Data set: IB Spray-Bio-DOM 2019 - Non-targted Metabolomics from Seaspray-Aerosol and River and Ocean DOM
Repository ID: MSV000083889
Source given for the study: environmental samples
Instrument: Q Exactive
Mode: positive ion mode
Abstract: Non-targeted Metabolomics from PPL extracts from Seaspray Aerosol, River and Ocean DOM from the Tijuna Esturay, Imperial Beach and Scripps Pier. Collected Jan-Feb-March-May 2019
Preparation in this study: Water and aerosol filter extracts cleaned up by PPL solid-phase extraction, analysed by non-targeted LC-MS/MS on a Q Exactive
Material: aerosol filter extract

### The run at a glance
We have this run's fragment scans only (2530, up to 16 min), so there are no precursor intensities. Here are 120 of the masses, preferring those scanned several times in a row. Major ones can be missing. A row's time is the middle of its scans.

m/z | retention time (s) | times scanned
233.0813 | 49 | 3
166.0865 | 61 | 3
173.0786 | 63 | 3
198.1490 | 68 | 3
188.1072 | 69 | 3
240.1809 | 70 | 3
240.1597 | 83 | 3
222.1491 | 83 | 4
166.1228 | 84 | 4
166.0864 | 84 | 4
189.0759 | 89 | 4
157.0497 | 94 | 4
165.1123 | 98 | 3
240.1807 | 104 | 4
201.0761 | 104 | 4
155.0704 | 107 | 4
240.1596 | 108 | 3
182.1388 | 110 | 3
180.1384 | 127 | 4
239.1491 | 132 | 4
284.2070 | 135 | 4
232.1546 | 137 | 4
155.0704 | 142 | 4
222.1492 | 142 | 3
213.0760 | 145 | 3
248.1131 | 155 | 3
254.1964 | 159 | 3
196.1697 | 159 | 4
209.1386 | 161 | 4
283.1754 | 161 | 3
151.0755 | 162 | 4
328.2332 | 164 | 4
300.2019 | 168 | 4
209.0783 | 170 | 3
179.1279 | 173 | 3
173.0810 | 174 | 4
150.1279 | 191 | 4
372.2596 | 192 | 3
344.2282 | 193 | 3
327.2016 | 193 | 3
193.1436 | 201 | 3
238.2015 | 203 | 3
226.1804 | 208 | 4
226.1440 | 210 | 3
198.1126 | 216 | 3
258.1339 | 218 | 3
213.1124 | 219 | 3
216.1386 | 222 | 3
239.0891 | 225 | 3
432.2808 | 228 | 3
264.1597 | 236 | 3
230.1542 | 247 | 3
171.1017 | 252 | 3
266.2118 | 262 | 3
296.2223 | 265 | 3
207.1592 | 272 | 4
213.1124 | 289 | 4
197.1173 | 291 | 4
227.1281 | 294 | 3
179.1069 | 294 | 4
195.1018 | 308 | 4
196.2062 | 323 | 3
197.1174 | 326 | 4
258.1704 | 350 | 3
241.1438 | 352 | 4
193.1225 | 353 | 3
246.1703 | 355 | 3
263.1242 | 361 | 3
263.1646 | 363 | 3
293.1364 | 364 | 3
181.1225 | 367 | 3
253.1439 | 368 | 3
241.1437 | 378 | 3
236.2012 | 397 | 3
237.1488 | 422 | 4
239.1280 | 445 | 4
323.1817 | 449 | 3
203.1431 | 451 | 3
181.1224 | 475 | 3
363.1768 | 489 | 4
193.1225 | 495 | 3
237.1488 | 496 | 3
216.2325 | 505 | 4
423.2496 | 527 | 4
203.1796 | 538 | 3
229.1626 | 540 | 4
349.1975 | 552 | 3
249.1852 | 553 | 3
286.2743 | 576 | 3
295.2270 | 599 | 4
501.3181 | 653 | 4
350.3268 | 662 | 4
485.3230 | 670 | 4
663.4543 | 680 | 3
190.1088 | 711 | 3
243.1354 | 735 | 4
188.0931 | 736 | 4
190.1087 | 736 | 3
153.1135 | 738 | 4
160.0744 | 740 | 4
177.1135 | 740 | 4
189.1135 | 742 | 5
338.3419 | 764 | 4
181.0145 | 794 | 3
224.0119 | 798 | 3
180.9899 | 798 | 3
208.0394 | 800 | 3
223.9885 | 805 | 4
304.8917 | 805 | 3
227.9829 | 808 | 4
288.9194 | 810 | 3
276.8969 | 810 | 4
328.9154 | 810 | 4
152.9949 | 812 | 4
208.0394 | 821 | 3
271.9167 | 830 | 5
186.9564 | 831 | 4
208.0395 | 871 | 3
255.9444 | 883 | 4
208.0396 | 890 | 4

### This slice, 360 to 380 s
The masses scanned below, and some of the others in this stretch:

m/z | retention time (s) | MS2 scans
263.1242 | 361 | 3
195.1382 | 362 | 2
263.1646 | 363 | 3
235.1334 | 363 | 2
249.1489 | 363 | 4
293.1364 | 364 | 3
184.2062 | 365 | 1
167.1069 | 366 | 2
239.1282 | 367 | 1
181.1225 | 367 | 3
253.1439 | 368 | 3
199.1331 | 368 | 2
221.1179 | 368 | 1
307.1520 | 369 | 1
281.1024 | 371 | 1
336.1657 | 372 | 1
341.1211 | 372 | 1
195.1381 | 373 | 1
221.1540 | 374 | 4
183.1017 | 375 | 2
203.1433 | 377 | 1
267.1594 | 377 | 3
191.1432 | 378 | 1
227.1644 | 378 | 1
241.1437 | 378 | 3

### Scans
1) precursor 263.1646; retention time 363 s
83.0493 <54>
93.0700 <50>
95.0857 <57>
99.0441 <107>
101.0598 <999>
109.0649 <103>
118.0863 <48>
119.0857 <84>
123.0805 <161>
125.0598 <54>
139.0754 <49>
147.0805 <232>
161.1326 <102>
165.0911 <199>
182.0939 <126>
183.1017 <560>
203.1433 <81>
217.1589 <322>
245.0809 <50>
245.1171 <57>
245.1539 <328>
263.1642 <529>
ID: Ion formula C16H23O3+; adduct and structure open. Estimated probability 1.00.
Peaks:
- 83.0493 = C5H7O+ loss of C11H16O2
- 93.0700 = C7H9+ loss of C9H14O3
- 95.0857 = C7H11+ loss of C9H12O3
- 99.0441 = C5H7O2+ loss of C11H16O
- 101.0598 = C5H9O2+ loss of C11H14O
- 109.0649 = C7H9O+ loss of C9H14O2
- 119.0857 = C9H11+ loss of C7H12O3
- 125.0598 = C7H9O2+ loss of C9H14O
- 139.0754 = C8H11O2+ loss of C8H12O
- 147.0805 = C10H11O+ loss of C6H12O2
- 161.1326 = C12H17+ loss of C4H6O3
- 165.0911 = C10H13O2+ loss of C6H10O
- 182.0939 = C10H14O3+•
- 183.1017 = C10H15O3+ loss of C6H8
- 203.1433 = C14H19O+ loss of C2H4O2
- 217.1589 = C15H21O+ loss of CH2O2
- 245.1539 = C16H21O2+ loss of H2O
- 263.1642 = C16H23O3+ (precursor)

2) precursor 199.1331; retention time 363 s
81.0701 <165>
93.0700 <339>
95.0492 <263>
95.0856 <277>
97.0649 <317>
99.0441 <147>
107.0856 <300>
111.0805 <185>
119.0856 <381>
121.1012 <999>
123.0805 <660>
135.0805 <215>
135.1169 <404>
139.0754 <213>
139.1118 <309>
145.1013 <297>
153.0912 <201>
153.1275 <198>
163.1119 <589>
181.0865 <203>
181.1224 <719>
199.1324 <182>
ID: Ion C11H19O3+, likely [M+H]+ of C11H18O3; structure open. Estimated probability 0.87.
Peaks:
- 81.0701 = C6H9+ loss of C5H10O3
- 93.0700 = C7H9+ loss of C4H10O3
- 95.0492 = C6H7O+ loss of C5H12O2
- 95.0856 = C7H11+ loss of C4H8O3
- 97.0649 = C6H9O+ loss of C5H10O2
- 99.0441 = C5H7O2+ loss of C6H12O
- 107.0856 = C8H11+ loss of C3H8O3
- 111.0805 = C7H11O+ loss of C4H8O2
- 119.0856 = C9H11+
- 135.0805 = C9H11O+
- 135.1169 = C10H15+ loss of CH2O2 + H2O
- 139.0754 = C8H11O2+ loss of C3H8O
- 139.1118 = C9H15O+ loss of C2H4O2
- 145.1013 = C11H13+ loss of 3 H2O
- 153.0912 = C9H13O2+ loss of C2H6O
- 153.1275 = C10H17O+ loss of CH2O2
- 163.1119 = C11H15O+ loss of 2 H2O
- 181.1224 = C11H17O2+ loss of H2O
- 199.1324 = C11H19O3+ (precursor)

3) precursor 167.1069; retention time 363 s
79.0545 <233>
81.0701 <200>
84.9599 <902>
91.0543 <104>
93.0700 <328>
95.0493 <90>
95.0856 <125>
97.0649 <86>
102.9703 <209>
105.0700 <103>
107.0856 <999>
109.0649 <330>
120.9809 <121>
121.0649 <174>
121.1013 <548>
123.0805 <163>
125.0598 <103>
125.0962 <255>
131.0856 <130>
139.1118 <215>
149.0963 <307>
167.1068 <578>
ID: Ion formula C10H15O2+; adduct and structure open. Estimated probability 1.00.
Peaks:
- 79.0545 = C6H7+ loss of C4H8O2
- 81.0701 = C6H9+ loss of C4H6O2
- 91.0543 = C7H7+ loss of C3H8O2
- 93.0700 = C7H9+ loss of C3H6O2
- 95.0493 = C6H7O+ loss of C4H8O
- 95.0856 = C7H11+ loss of C3H4O2
- 97.0649 = C6H9O+ loss of C4H6O
- 105.0700 = C8H9+ loss of C2H6O2
- 107.0856 = C8H11+ loss of C2H4O2
- 109.0649 = C7H9O+ loss of C3H6O
- 121.0649 = C8H9O+ loss of C2H6O
- 125.0598 = C7H9O2+ loss of C3H6
- 125.0962 = C8H13O+ loss of C2H2O
- 131.0856 = C10H11+ loss of 2 H2O
- 139.1118 = C9H15O+ loss of CO
- 149.0963 = C10H13O+ loss of H2O
- 167.1068 = C10H15O2+ (precursor)

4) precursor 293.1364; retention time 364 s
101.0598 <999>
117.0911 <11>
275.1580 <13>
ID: Ion formula C14H22NaO5+; adduct and structure open. This ion alone may not settle the call. Estimated probability 0.90.
Peaks:
- 101.0598 = C5H9O2+ loss of C9H13NaO3

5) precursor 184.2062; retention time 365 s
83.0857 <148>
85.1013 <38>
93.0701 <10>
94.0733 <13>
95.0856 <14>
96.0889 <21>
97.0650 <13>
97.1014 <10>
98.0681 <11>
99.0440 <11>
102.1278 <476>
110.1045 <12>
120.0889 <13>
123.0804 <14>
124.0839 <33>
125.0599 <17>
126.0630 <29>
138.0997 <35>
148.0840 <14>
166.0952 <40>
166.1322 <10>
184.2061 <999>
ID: Ion C12H26N+, likely [M+H]+ of C12H25N; structure open. Estimated probability 0.98. Class: Organonitrogen compounds.
Peaks:
- 83.0857 = C6H11+ loss of C6H15N
- 85.1013 = C6H13+ loss of C6H13N
- 102.1278 = C6H16N+ loss of C6H10
- 184.2061 = C12H26N+ (precursor)

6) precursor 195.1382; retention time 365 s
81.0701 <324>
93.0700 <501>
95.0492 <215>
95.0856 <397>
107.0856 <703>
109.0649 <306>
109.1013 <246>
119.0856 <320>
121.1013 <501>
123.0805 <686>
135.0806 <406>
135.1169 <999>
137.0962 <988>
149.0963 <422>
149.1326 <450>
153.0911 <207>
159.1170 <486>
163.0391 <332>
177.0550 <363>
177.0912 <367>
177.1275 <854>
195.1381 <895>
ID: Ion formula C12H19O2+; adduct and structure open. Estimated probability 1.00.
Peaks:
- 81.0701 = C6H9+ loss of C6H10O2
- 93.0700 = C7H9+ loss of C5H10O2
- 95.0492 = C6H7O+ loss of C6H12O
- 95.0856 = C7H11+ loss of C5H8O2
- 107.0856 = C8H11+ loss of C4H8O2
- 109.0649 = C7H9O+ loss of C5H10O
- 109.1013 = C8H13+ loss of C4H6O2
- 119.0856 = C9H11+ loss of C3H8O2
- 135.0806 = C9H11O+ loss of C3H8O
- 135.1169 = C10H15+ loss of C2H4O2
- 137.0962 = C9H13O+ loss of C3H6O
- 149.0963 = C10H13O+ loss of C2H6O
- 149.1326 = C11H17+ loss of CH2O2
- 153.0911 = C9H13O2+ loss of C3H6
- 159.1170 = C12H15+ loss of 2 H2O
- 177.1275 = C12H17O+ loss of H2O
- 195.1381 = C12H19O2+ (precursor)

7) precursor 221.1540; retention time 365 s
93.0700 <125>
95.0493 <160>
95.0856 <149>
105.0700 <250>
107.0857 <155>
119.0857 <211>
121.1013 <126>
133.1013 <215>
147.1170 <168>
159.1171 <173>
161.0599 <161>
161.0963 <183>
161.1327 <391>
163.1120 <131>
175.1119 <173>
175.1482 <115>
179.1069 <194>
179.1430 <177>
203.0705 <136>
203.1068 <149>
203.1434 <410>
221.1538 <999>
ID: Ion formula C14H21O2+; adduct and structure open. Estimated probability 0.99.
Peaks:
- 93.0700 = C7H9+ loss of C7H12O2
- 95.0493 = C6H7O+ loss of C8H14O
- 95.0856 = C7H11+ loss of C7H10O2
- 105.0700 = C8H9+ loss of C6H12O2
- 107.0857 = C8H11+ loss of C6H10O2
- 119.0857 = C9H11+ loss of C5H10O2
- 147.1170 = C11H15+ loss of C3H6O2
- 159.1171 = C12H15+ loss of C2H6O2
- 161.0963 = C11H13O+ loss of C3H8O
- 161.1327 = C12H17+ loss of C2H4O2
- 163.1120 = C11H15O+ loss of C3H6O
- 175.1119 = C12H15O+ loss of C2H6O
- 175.1482 = C13H19+ loss of CH2O2
- 179.1069 = C11H15O2+ loss of C3H6
- 179.1430 = C12H19O+ loss of C2H2O
- 203.1434 = C14H19O+ loss of H2O
- 221.1538 = C14H21O2+ (precursor)

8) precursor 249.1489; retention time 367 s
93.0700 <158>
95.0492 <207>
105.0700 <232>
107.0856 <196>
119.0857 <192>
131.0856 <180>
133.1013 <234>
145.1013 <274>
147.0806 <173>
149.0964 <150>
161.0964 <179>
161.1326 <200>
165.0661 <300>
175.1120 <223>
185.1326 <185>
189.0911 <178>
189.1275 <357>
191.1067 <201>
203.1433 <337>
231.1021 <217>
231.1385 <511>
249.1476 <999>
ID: C15H20O3, [M+H]+: parthenolide or an isomer (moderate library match). C=C1C(=O)OC2C1CCC(C)=CCCC1(C)OC21. Belongs to Prenol lipids.
Peaks:
- 93.0700 = C7H9+ loss of C8H12O3
- 105.0700 = C8H9+ loss of C7H12O3
- 107.0856 = C8H11+ loss of C7H10O3
- 119.0857 = C9H11+ loss of C6H10O3
- 131.0856 = C10H11+ loss of C5H10O3
- 145.1013 = C11H13+ loss of C4H8O3
- 147.0806 = C10H11O+ loss of C5H10O2
- 161.0964 = C11H13O+ loss of C4H8O2
- 161.1326 = C12H17+ loss of C3H4O3
- 175.1120 = C12H15O+ loss of C3H6O2
- 185.1326 = C14H17+ loss of CH2O2 + H2O
- 189.0911 = C12H13O2+ loss of C3H8O
- 189.1275 = C13H17O+ loss of C2H4O2
- 191.1067 = C12H15O2+ loss of C3H6O
- 203.1433 = C14H19O+ loss of CH2O2
- 231.1385 = C15H19O2+ loss of H2O
- 249.1476 = C15H21O3+ (precursor)

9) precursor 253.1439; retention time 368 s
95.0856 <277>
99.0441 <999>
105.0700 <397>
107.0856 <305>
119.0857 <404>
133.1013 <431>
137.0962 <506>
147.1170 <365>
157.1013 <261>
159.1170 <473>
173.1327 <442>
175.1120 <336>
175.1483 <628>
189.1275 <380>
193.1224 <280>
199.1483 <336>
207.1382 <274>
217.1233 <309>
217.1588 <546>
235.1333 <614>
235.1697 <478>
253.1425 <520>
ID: Ion formula C14H21O4+; adduct and structure open. Estimated probability 0.94.
Peaks:
- 95.0856 = C7H11+ loss of C7H10O4
- 99.0441 = C5H7O2+ loss of C9H14O2
- 105.0700 = C8H9+ loss of C6H12O4
- 107.0856 = C8H11+ loss of C6H10O4
- 119.0857 = C9H11+ loss of C5H10O4
- 137.0962 = C9H13O+ loss of C5H8O3
- 147.1170 = C11H15+ loss of C3H6O4
- 157.1013 = C12H13+
- 159.1170 = C12H15+ loss of C2H6O4
- 173.1327 = C13H17+ loss of CH4O4
- 175.1120 = C12H15O+ loss of C2H6O3
- 175.1483 = C13H19+ loss of CH2O4
- 189.1275 = C13H17O+ loss of CH2O2 + H2O
- 193.1224 = C12H17O2+ loss of C2H4O2
- 207.1382 = C13H19O2+ loss of CH2O2
- 217.1233 = C14H17O2+ loss of 2 H2O
- 235.1333 = C14H19O3+ loss of H2O
- 253.1425 = C14H21O4+ (precursor)

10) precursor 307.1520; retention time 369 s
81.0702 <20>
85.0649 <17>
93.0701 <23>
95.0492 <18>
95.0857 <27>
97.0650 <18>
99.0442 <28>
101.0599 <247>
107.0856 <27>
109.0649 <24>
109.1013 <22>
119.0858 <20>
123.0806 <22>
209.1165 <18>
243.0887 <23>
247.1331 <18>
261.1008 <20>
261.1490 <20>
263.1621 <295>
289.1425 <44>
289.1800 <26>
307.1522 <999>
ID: Ion C15H24NaO5+, likely [M+Na]+ of C15H24O5; structure open. Estimated probability 0.92.
Peaks:
- 81.0702 = C6H9+
- 85.0649 = C5H9O+
- 93.0701 = C7H9+
- 95.0492 = C6H7O+
- 95.0857 = C7H11+
- 97.0650 = C6H9O+
- 99.0442 = C5H7O2+
- 101.0599 = C5H9O2+
- 107.0856 = C8H11+
- 109.0649 = C7H9O+ loss of C8H15NaO4
- 109.1013 = C8H13+ loss of C7H11NaO5
- 119.0858 = C9H11+ loss of C6H13NaO5
- 209.1165 = C12H17O3+ loss of C3H7NaO2
- 247.1331 = C15H19O3+
- 263.1621 = C14H24NaO3+ loss of CO2
- 307.1522 = C15H24NaO5+ (precursor)

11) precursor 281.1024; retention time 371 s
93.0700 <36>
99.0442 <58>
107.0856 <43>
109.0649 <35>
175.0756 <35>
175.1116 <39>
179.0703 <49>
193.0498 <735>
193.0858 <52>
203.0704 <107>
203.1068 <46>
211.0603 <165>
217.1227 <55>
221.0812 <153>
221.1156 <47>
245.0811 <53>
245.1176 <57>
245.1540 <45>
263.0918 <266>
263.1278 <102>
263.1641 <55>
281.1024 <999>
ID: Ion formula C14H17O6+; adduct and structure open. Estimated probability 1.00.
Peaks:
- 93.0700 = C7H9+ loss of C7H8O6
- 99.0442 = C5H7O2+ loss of C9H10O4
- 107.0856 = C8H11+ loss of C6H6O6
- 109.0649 = C7H9O+ loss of C7H8O5
- 175.0756 = C11H11O2+ loss of C3H6O4
- 175.1116 = C12H15O+ loss of C2H2O5
- 179.0703 = C10H11O3+ loss of C4H6O3
- 193.0498 = C10H9O4+ loss of C4H8O2
- 193.0858 = C11H13O3+ loss of C3H4O3
- 203.0704 = C12H11O3+ loss of C2H6O3
- 203.1068 = C13H15O2+ loss of CH2O4
- 211.0603 = C10H11O5+ loss of C4H6O
- 221.0812 = C12H13O4+ loss of C2H4O2
- 245.0811 = C14H13O4+ loss of 2 H2O
- 263.0918 = C14H15O5+ loss of H2O
- 281.1024 = C14H17O6+ (precursor)

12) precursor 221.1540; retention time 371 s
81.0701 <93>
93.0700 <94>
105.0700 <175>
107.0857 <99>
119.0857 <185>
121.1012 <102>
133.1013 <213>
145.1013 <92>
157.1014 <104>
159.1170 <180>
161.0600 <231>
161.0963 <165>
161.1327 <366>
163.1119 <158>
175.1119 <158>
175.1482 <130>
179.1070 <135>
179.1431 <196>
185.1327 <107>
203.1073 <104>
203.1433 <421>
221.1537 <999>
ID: Ion formula C14H21O2+; adduct and structure open. Estimated probability 0.99.
Peaks:
- 81.0701 = C6H9+ loss of C8H12O2
- 93.0700 = C7H9+ loss of C7H12O2
- 105.0700 = C8H9+ loss of C6H12O2
- 107.0857 = C8H11+ loss of C6H10O2
- 119.0857 = C9H11+ loss of C5H10O2
- 145.1013 = C11H13+ loss of C3H8O2
- 157.1014 = C12H13+
- 159.1170 = C12H15+ loss of C2H6O2
- 161.0963 = C11H13O+ loss of C3H8O
- 161.1327 = C12H17+ loss of C2H4O2
- 163.1119 = C11H15O+ loss of C3H6O
- 175.1119 = C12H15O+ loss of C2H6O
- 175.1482 = C13H19+ loss of CH2O2
- 179.1070 = C11H15O2+ loss of C3H6
- 179.1431 = C12H19O+ loss of C2H2O
- 185.1327 = C14H17+ loss of 2 H2O
- 203.1433 = C14H19O+ loss of H2O
- 221.1537 = C14H21O2+ (precursor)

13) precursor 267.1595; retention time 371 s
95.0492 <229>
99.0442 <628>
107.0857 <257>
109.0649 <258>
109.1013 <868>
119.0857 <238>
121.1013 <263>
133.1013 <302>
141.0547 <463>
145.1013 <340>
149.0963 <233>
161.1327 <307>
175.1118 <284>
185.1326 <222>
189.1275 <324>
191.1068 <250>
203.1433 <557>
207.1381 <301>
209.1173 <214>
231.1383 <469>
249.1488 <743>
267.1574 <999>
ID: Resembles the [M+H]+ spectrum of parthenolide (C=C1C(=O)OC2C1CCC(C)=CCCC1(C)OC21, m/z 249.1485); the precursor differs by +H2O. Ion formula C15H23O4+. The link is tentative.
Peaks:
- 107.0857 = C8H11+ loss of C7H12O4
- 109.0649 = C7H9O+ loss of C8H14O3
- 109.1013 = C8H13+ loss of C7H10O4
- 119.0857 = C9H11+ loss of C6H12O4
- 145.1013 = C11H13+ loss of C4H10O4
- 149.0963 = C10H13O+ loss of C5H10O3
- 161.1327 = C12H17+ loss of C3H6O4
- 175.1118 = C12H15O+ loss of C3H8O3
- 185.1326 = C14H17+
- 189.1275 = C13H17O+ loss of C2H6O3
- 191.1068 = C12H15O2+ loss of C3H8O2
- 203.1433 = C14H19O+ loss of CH2O2 + H2O
- 207.1381 = C13H19O2+ loss of C2H4O2
- 209.1173 = C12H17O3+ loss of C3H6O
- 231.1383 = C15H19O2+ loss of 2 H2O
- 249.1488 = C15H21O3+ loss of H2O
- 267.1574 = C15H23O4+ (precursor)

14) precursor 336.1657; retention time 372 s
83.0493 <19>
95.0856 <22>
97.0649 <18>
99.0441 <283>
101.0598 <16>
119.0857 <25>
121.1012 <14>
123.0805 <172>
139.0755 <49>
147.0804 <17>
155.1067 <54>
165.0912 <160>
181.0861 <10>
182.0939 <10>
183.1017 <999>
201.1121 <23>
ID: Ion formula probably C14H26NO8+. Estimated probability 0.82.
Peaks:
- 99.0441 = C5H7O2+
- 139.0755 = C8H11O2+ loss of C6H15NO6
- 155.1067 = C9H15O2+ loss of C5H11NO6
- 165.0912 = C10H13O2+
- 183.1017 = C10H15O3+ loss of C4H11NO5

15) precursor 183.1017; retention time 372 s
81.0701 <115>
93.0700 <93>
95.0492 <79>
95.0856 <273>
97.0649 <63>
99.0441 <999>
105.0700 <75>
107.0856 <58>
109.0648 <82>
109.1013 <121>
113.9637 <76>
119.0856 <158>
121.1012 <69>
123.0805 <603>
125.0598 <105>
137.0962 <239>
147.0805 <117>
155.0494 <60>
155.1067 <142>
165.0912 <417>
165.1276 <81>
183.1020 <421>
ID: Ion formula C10H15O3+; adduct and structure open. Estimated probability 1.00.
Peaks:
- 81.0701 = C6H9+ loss of C4H6O3
- 93.0700 = C7H9+ loss of C3H6O3
- 95.0492 = C6H7O+ loss of C4H8O2
- 95.0856 = C7H11+ loss of C3H4O3
- 97.0649 = C6H9O+ loss of C4H6O2
- 99.0441 = C5H7O2+ loss of C5H8O
- 105.0700 = C8H9+ loss of C2H6O3
- 107.0856 = C8H11+ loss of C2H4O3
- 109.0648 = C7H9O+ loss of C3H6O2
- 109.1013 = C8H13+ loss of C2H2O3
- 119.0856 = C9H11+ loss of CH2O2 + H2O
- 125.0598 = C7H9O2+ loss of C3H6O
- 137.0962 = C9H13O+ loss of CH2O2
- 147.0805 = C10H11O+ loss of 2 H2O
- 155.1067 = C9H15O2+ loss of CO
- 165.0912 = C10H13O2+ loss of H2O
- 183.1020 = C10H15O3+ (precursor)

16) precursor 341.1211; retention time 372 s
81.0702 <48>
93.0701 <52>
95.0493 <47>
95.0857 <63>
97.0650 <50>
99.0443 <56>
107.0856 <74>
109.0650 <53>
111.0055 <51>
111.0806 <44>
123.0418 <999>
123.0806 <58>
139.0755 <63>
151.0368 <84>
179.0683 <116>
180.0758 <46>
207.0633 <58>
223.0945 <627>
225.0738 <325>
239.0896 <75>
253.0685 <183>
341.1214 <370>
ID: Ion C14H22NaO8+, likely [M+Na]+ of C14H22O8; structure open. Estimated probability 0.88.
Peaks:
- 81.0702 = C6H9+
- 93.0701 = C7H9+
- 95.0493 = C6H7O+
- 95.0857 = C7H11+
- 97.0650 = C6H9O+
- 99.0443 = C5H7O2+
- 107.0856 = C8H11+
- 109.0650 = C7H9O+
- 111.0055 = C3H4NaO3+
- 111.0806 = C7H11O+
- 123.0418 = C5H8NaO2+
- 139.0755 = C8H11O2+
- 151.0368 = C6H8NaO3+ loss of C8H14O5
- 179.0683 = C8H12NaO3+ loss of C6H10O5
- 207.0633 = C9H12NaO4+ loss of C5H10O4
- 223.0945 = C10H16NaO4+ loss of C4H6O4
- 225.0738 = C9H14NaO5+ loss of C5H8O3
- 239.0896 = C10H16NaO5+ loss of C4H6O3
- 253.0685 = C10H14NaO6+ loss of C4H8O2
- 341.1214 = C14H22NaO8+ (precursor)

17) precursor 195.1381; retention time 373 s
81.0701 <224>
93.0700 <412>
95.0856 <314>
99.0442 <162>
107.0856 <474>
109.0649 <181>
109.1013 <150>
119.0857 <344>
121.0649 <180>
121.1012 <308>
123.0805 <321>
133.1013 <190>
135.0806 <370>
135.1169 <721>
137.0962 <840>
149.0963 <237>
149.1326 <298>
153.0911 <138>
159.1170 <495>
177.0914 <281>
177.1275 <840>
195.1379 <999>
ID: Ion formula C12H19O2+; adduct and structure open. Estimated probability 1.00.
Peaks:
- 81.0701 = C6H9+ loss of C6H10O2
- 93.0700 = C7H9+ loss of C5H10O2
- 95.0856 = C7H11+ loss of C5H8O2
- 99.0442 = C5H7O2+ loss of C7H12
- 107.0856 = C8H11+ loss of C4H8O2
- 109.0649 = C7H9O+ loss of C5H10O
- 109.1013 = C8H13+ loss of C4H6O2
- 119.0857 = C9H11+ loss of C3H8O2
- 121.0649 = C8H9O+ loss of C4H10O
- 135.0806 = C9H11O+ loss of C3H8O
- 135.1169 = C10H15+ loss of C2H4O2
- 137.0962 = C9H13O+ loss of C3H6O
- 149.0963 = C10H13O+ loss of C2H6O
- 149.1326 = C11H17+ loss of CH2O2
- 153.0911 = C9H13O2+ loss of C3H6
- 159.1170 = C12H15+ loss of 2 H2O
- 177.1275 = C12H17O+ loss of H2O
- 195.1379 = C12H19O2+ (precursor)

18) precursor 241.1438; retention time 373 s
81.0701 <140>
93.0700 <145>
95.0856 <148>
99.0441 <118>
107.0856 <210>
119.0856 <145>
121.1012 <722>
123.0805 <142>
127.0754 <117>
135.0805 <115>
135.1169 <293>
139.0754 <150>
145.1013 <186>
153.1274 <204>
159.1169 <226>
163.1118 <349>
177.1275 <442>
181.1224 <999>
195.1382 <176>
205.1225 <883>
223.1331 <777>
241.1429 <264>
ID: Ion formula C13H21O4+; adduct and structure open. Estimated probability 1.00.
Peaks:
- 81.0701 = C6H9+ loss of C7H12O4
- 93.0700 = C7H9+ loss of C6H12O4
- 95.0856 = C7H11+ loss of C6H10O4
- 99.0441 = C5H7O2+ loss of C8H14O2
- 107.0856 = C8H11+ loss of C5H10O4
- 119.0856 = C9H11+ loss of C4H10O4
- 127.0754 = C7H11O2+ loss of C6H10O2
- 135.0805 = C9H11O+ loss of C4H10O3
- 135.1169 = C10H15+ loss of C3H6O4
- 139.0754 = C8H11O2+ loss of C5H10O2
- 145.1013 = C11H13+
- 153.1274 = C10H17O+ loss of C3H4O3
- 159.1169 = C12H15+
- 163.1118 = C11H15O+ loss of C2H6O3
- 177.1275 = C12H17O+ loss of CH2O2 + H2O
- 181.1224 = C11H17O2+ loss of C2H4O2
- 195.1382 = C12H19O2+ loss of CH2O2
- 205.1225 = C13H17O2+ loss of 2 H2O
- 223.1331 = C13H19O3+ loss of H2O
- 241.1429 = C13H21O4+ (precursor)

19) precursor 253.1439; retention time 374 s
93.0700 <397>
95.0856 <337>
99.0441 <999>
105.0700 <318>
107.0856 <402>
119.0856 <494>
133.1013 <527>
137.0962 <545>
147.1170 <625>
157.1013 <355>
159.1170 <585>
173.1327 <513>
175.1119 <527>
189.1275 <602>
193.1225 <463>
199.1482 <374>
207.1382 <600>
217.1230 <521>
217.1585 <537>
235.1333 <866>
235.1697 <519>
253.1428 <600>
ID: Ion formula C14H21O4+; adduct and structure open. Estimated probability 1.00.
Candidates for C14H20O4 [M+H]+, with the chance of each:
- CC1CCC2CC(=O)OC3OC4(C)CCC1C23O4 0.07
- CC1=COC2OC3(C)CCC4CCCC1C42OO3 0.04
- not listed 0.89
Peaks:
- 93.0700 = C7H9+ loss of C7H12O4
- 95.0856 = C7H11+ loss of C7H10O4
- 99.0441 = C5H7O2+ loss of C9H14O2
- 105.0700 = C8H9+ loss of C6H12O4
- 107.0856 = C8H11+ loss of C6H10O4
- 119.0856 = C9H11+ loss of C5H10O4
- 137.0962 = C9H13O+ loss of C5H8O3
- 147.1170 = C11H15+ loss of C3H6O4
- 157.1013 = C12H13+
- 159.1170 = C12H15+ loss of C2H6O4
- 173.1327 = C13H17+ loss of CH4O4
- 175.1119 = C12H15O+ loss of C2H6O3
- 189.1275 = C13H17O+ loss of CH2O2 + H2O
- 193.1225 = C12H17O2+ loss of C2H4O2
- 207.1382 = C13H19O2+ loss of CH2O2
- 217.1230 = C14H17O2+ loss of 2 H2O
- 235.1333 = C14H19O3+ loss of H2O
- 253.1428 = C14H21O4+ (precursor)

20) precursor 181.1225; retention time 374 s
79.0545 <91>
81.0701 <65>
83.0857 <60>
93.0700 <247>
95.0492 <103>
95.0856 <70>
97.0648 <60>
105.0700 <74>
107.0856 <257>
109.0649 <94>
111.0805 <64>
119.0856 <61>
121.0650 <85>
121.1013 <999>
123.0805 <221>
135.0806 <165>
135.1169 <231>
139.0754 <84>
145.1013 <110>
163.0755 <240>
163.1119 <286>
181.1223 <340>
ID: Appears at about the same time as scan 2, and together they fit one molecule, C11H18O3, as [M+H]+ there and [M+H-H2O]+ here. So this ion is probably C11H17O2+.
Peaks:
- 79.0545 = C6H7+ loss of C5H10O2
- 81.0701 = C6H9+ loss of C5H8O2
- 83.0857 = C6H11+ loss of C5H6O2
- 93.0700 = C7H9+ loss of C4H8O2
- 95.0492 = C6H7O+ loss of C5H10O
- 95.0856 = C7H11+ loss of C4H6O2
- 97.0648 = C6H9O+ loss of C5H8O
- 105.0700 = C8H9+ loss of C3H8O2
- 107.0856 = C8H11+ loss of C3H6O2
- 109.0649 = C7H9O+ loss of C4H8O
- 111.0805 = C7H11O+ loss of C4H6O
- 119.0856 = C9H11+ loss of C2H6O2
- 121.0650 = C8H9O+ loss of C3H8O
- 135.0806 = C9H11O+ loss of C2H6O
- 135.1169 = C10H15+ loss of CH2O2
- 139.0754 = C8H11O2+ loss of C3H6
- 145.1013 = C11H13+ loss of 2 H2O
- 163.1119 = C11H15O+ loss of H2O
- 181.1223 = C11H17O2+ (precursor)

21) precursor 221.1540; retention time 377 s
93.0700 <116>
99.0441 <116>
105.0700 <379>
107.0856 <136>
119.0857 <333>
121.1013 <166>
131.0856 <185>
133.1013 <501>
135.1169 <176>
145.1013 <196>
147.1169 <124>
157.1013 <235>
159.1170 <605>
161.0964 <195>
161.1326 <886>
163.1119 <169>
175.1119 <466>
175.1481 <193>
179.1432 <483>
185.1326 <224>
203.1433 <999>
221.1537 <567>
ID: Ion formula C14H21O2+; adduct and structure open. Estimated probability 0.99.
Peaks:
- 93.0700 = C7H9+ loss of C7H12O2
- 99.0441 = C5H7O2+ loss of C9H14
- 105.0700 = C8H9+ loss of C6H12O2
- 107.0856 = C8H11+ loss of C6H10O2
- 119.0857 = C9H11+ loss of C5H10O2
- 131.0856 = C10H11+ loss of C4H10O2
- 135.1169 = C10H15+ loss of C4H6O2
- 145.1013 = C11H13+ loss of C3H8O2
- 147.1169 = C11H15+ loss of C3H6O2
- 157.1013 = C12H13+
- 159.1170 = C12H15+ loss of C2H6O2
- 161.0964 = C11H13O+ loss of C3H8O
- 161.1326 = C12H17+ loss of C2H4O2
- 163.1119 = C11H15O+ loss of C3H6O
- 175.1119 = C12H15O+ loss of C2H6O
- 175.1481 = C13H19+ loss of CH2O2
- 179.1432 = C12H19O+ loss of C2H2O
- 185.1326 = C14H17+ loss of 2 H2O
- 203.1433 = C14H19O+ loss of H2O
- 221.1537 = C14H21O2+ (precursor)

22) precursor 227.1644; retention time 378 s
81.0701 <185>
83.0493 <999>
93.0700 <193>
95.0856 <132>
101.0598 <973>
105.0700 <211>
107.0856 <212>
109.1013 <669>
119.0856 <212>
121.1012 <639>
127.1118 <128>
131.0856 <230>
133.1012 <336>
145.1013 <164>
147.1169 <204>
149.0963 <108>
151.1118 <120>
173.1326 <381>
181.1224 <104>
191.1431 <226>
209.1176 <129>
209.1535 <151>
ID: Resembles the [M+H]+ spectrum of 7-methylidene-10-oxo-4-propan-2-ylundec-5-enoic acid (C=C(C=CC(CCC(=O)O)C(C)C)CCC(C)=O, m/z 253.1798); the precursor differs by -C2H2. Ion C13H23O3+, neutral C13H22O3. Suggests C2H2 fewer. The scaffold is a hypothesis.
Peaks:
- 81.0701 = C6H9+ loss of C7H14O3
- 83.0493 = C5H7O+ loss of C8H16O2
- 93.0700 = C7H9+ loss of C6H14O3
- 95.0856 = C7H11+ loss of C6H12O3
- 101.0598 = C5H9O2+ loss of C8H14O
- 105.0700 = C8H9+
- 107.0856 = C8H11+ loss of C5H12O3
- 109.1013 = C8H13+ loss of C5H10O3
- 119.0856 = C9H11+
- 127.1118 = C8H15O+ loss of C5H8O2
- 131.0856 = C10H11+
- 147.1169 = C11H15+
- 149.0963 = C10H13O+
- 151.1118 = C10H15O+ loss of C3H8O2
- 173.1326 = C13H17+ loss of 3 H2O
- 191.1431 = C13H19O+ loss of 2 H2O
- 209.1535 = C13H21O2+ loss of H2O

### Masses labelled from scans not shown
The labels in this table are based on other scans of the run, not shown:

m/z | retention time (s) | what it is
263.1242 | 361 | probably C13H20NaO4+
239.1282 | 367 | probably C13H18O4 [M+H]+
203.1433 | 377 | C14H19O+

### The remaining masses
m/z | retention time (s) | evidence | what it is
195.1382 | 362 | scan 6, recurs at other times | C12H19O2+ (perhaps background, or a peak's tail)
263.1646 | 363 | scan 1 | C16H23O3+
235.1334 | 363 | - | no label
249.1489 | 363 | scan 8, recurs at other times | tentatively parthenolide or an isomer, C15H20O3 [M+H]+ (perhaps background, or a peak's tail)
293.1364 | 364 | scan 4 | probably C14H22NaO5+
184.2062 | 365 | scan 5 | probably C12H25N [M+H]+
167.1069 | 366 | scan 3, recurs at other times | C10H15O2+ (perhaps background, or a peak's tail)
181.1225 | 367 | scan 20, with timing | probably [M+H-H2O]+ of the molecule that gives 199.1331 (C11H18O3)
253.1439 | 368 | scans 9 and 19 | C14H21O4+
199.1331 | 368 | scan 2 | probably C11H18O3 [M+H]+
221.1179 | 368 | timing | probably [M+H-H2O]+ of the molecule that gives 239.1282 (C13H18O4)
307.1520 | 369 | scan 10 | probably C15H24O5 [M+Na]+
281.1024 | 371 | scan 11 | C14H17O6+
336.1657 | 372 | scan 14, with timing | probably [M+NH4]+ of the molecule that gives 341.1211 (C14H22O8)
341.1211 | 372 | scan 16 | probably C14H22O8 [M+Na]+
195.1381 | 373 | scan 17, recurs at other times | C12H19O2+ (perhaps background, or a peak's tail)
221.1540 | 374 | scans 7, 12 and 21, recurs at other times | C14H21O2+ (perhaps background, or a peak's tail)
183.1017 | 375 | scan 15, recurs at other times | C10H15O3+ (perhaps background, or a peak's tail)
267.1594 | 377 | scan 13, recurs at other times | C15H23O4+ (perhaps background, or a peak's tail)
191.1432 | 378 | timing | probably [M+H-2H2O]+ of the molecule that gives 227.1644 (C13H22O3)
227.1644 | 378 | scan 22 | probably C13H22O3 [M+H]+
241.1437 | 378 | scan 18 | C13H21O4+

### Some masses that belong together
- At 367 s, 2 masses probably come from one molecule, C13H18O4: 239.1282 [M+H]+ and 221.1179 [M+H-H2O]+.
- At 368 s, 2 masses probably come from one molecule, C11H18O3: 199.1331 [M+H]+ and 181.1225 [M+H-H2O]+.
- At 372 s, 2 masses probably come from one molecule, C14H22O8: 341.1211 [M+Na]+ and 336.1657 [M+NH4]+.
- At 378 s, 2 masses probably come from one molecule, C13H22O3: 227.1644 [M+H]+ and 191.1432 [M+H-2H2O]+.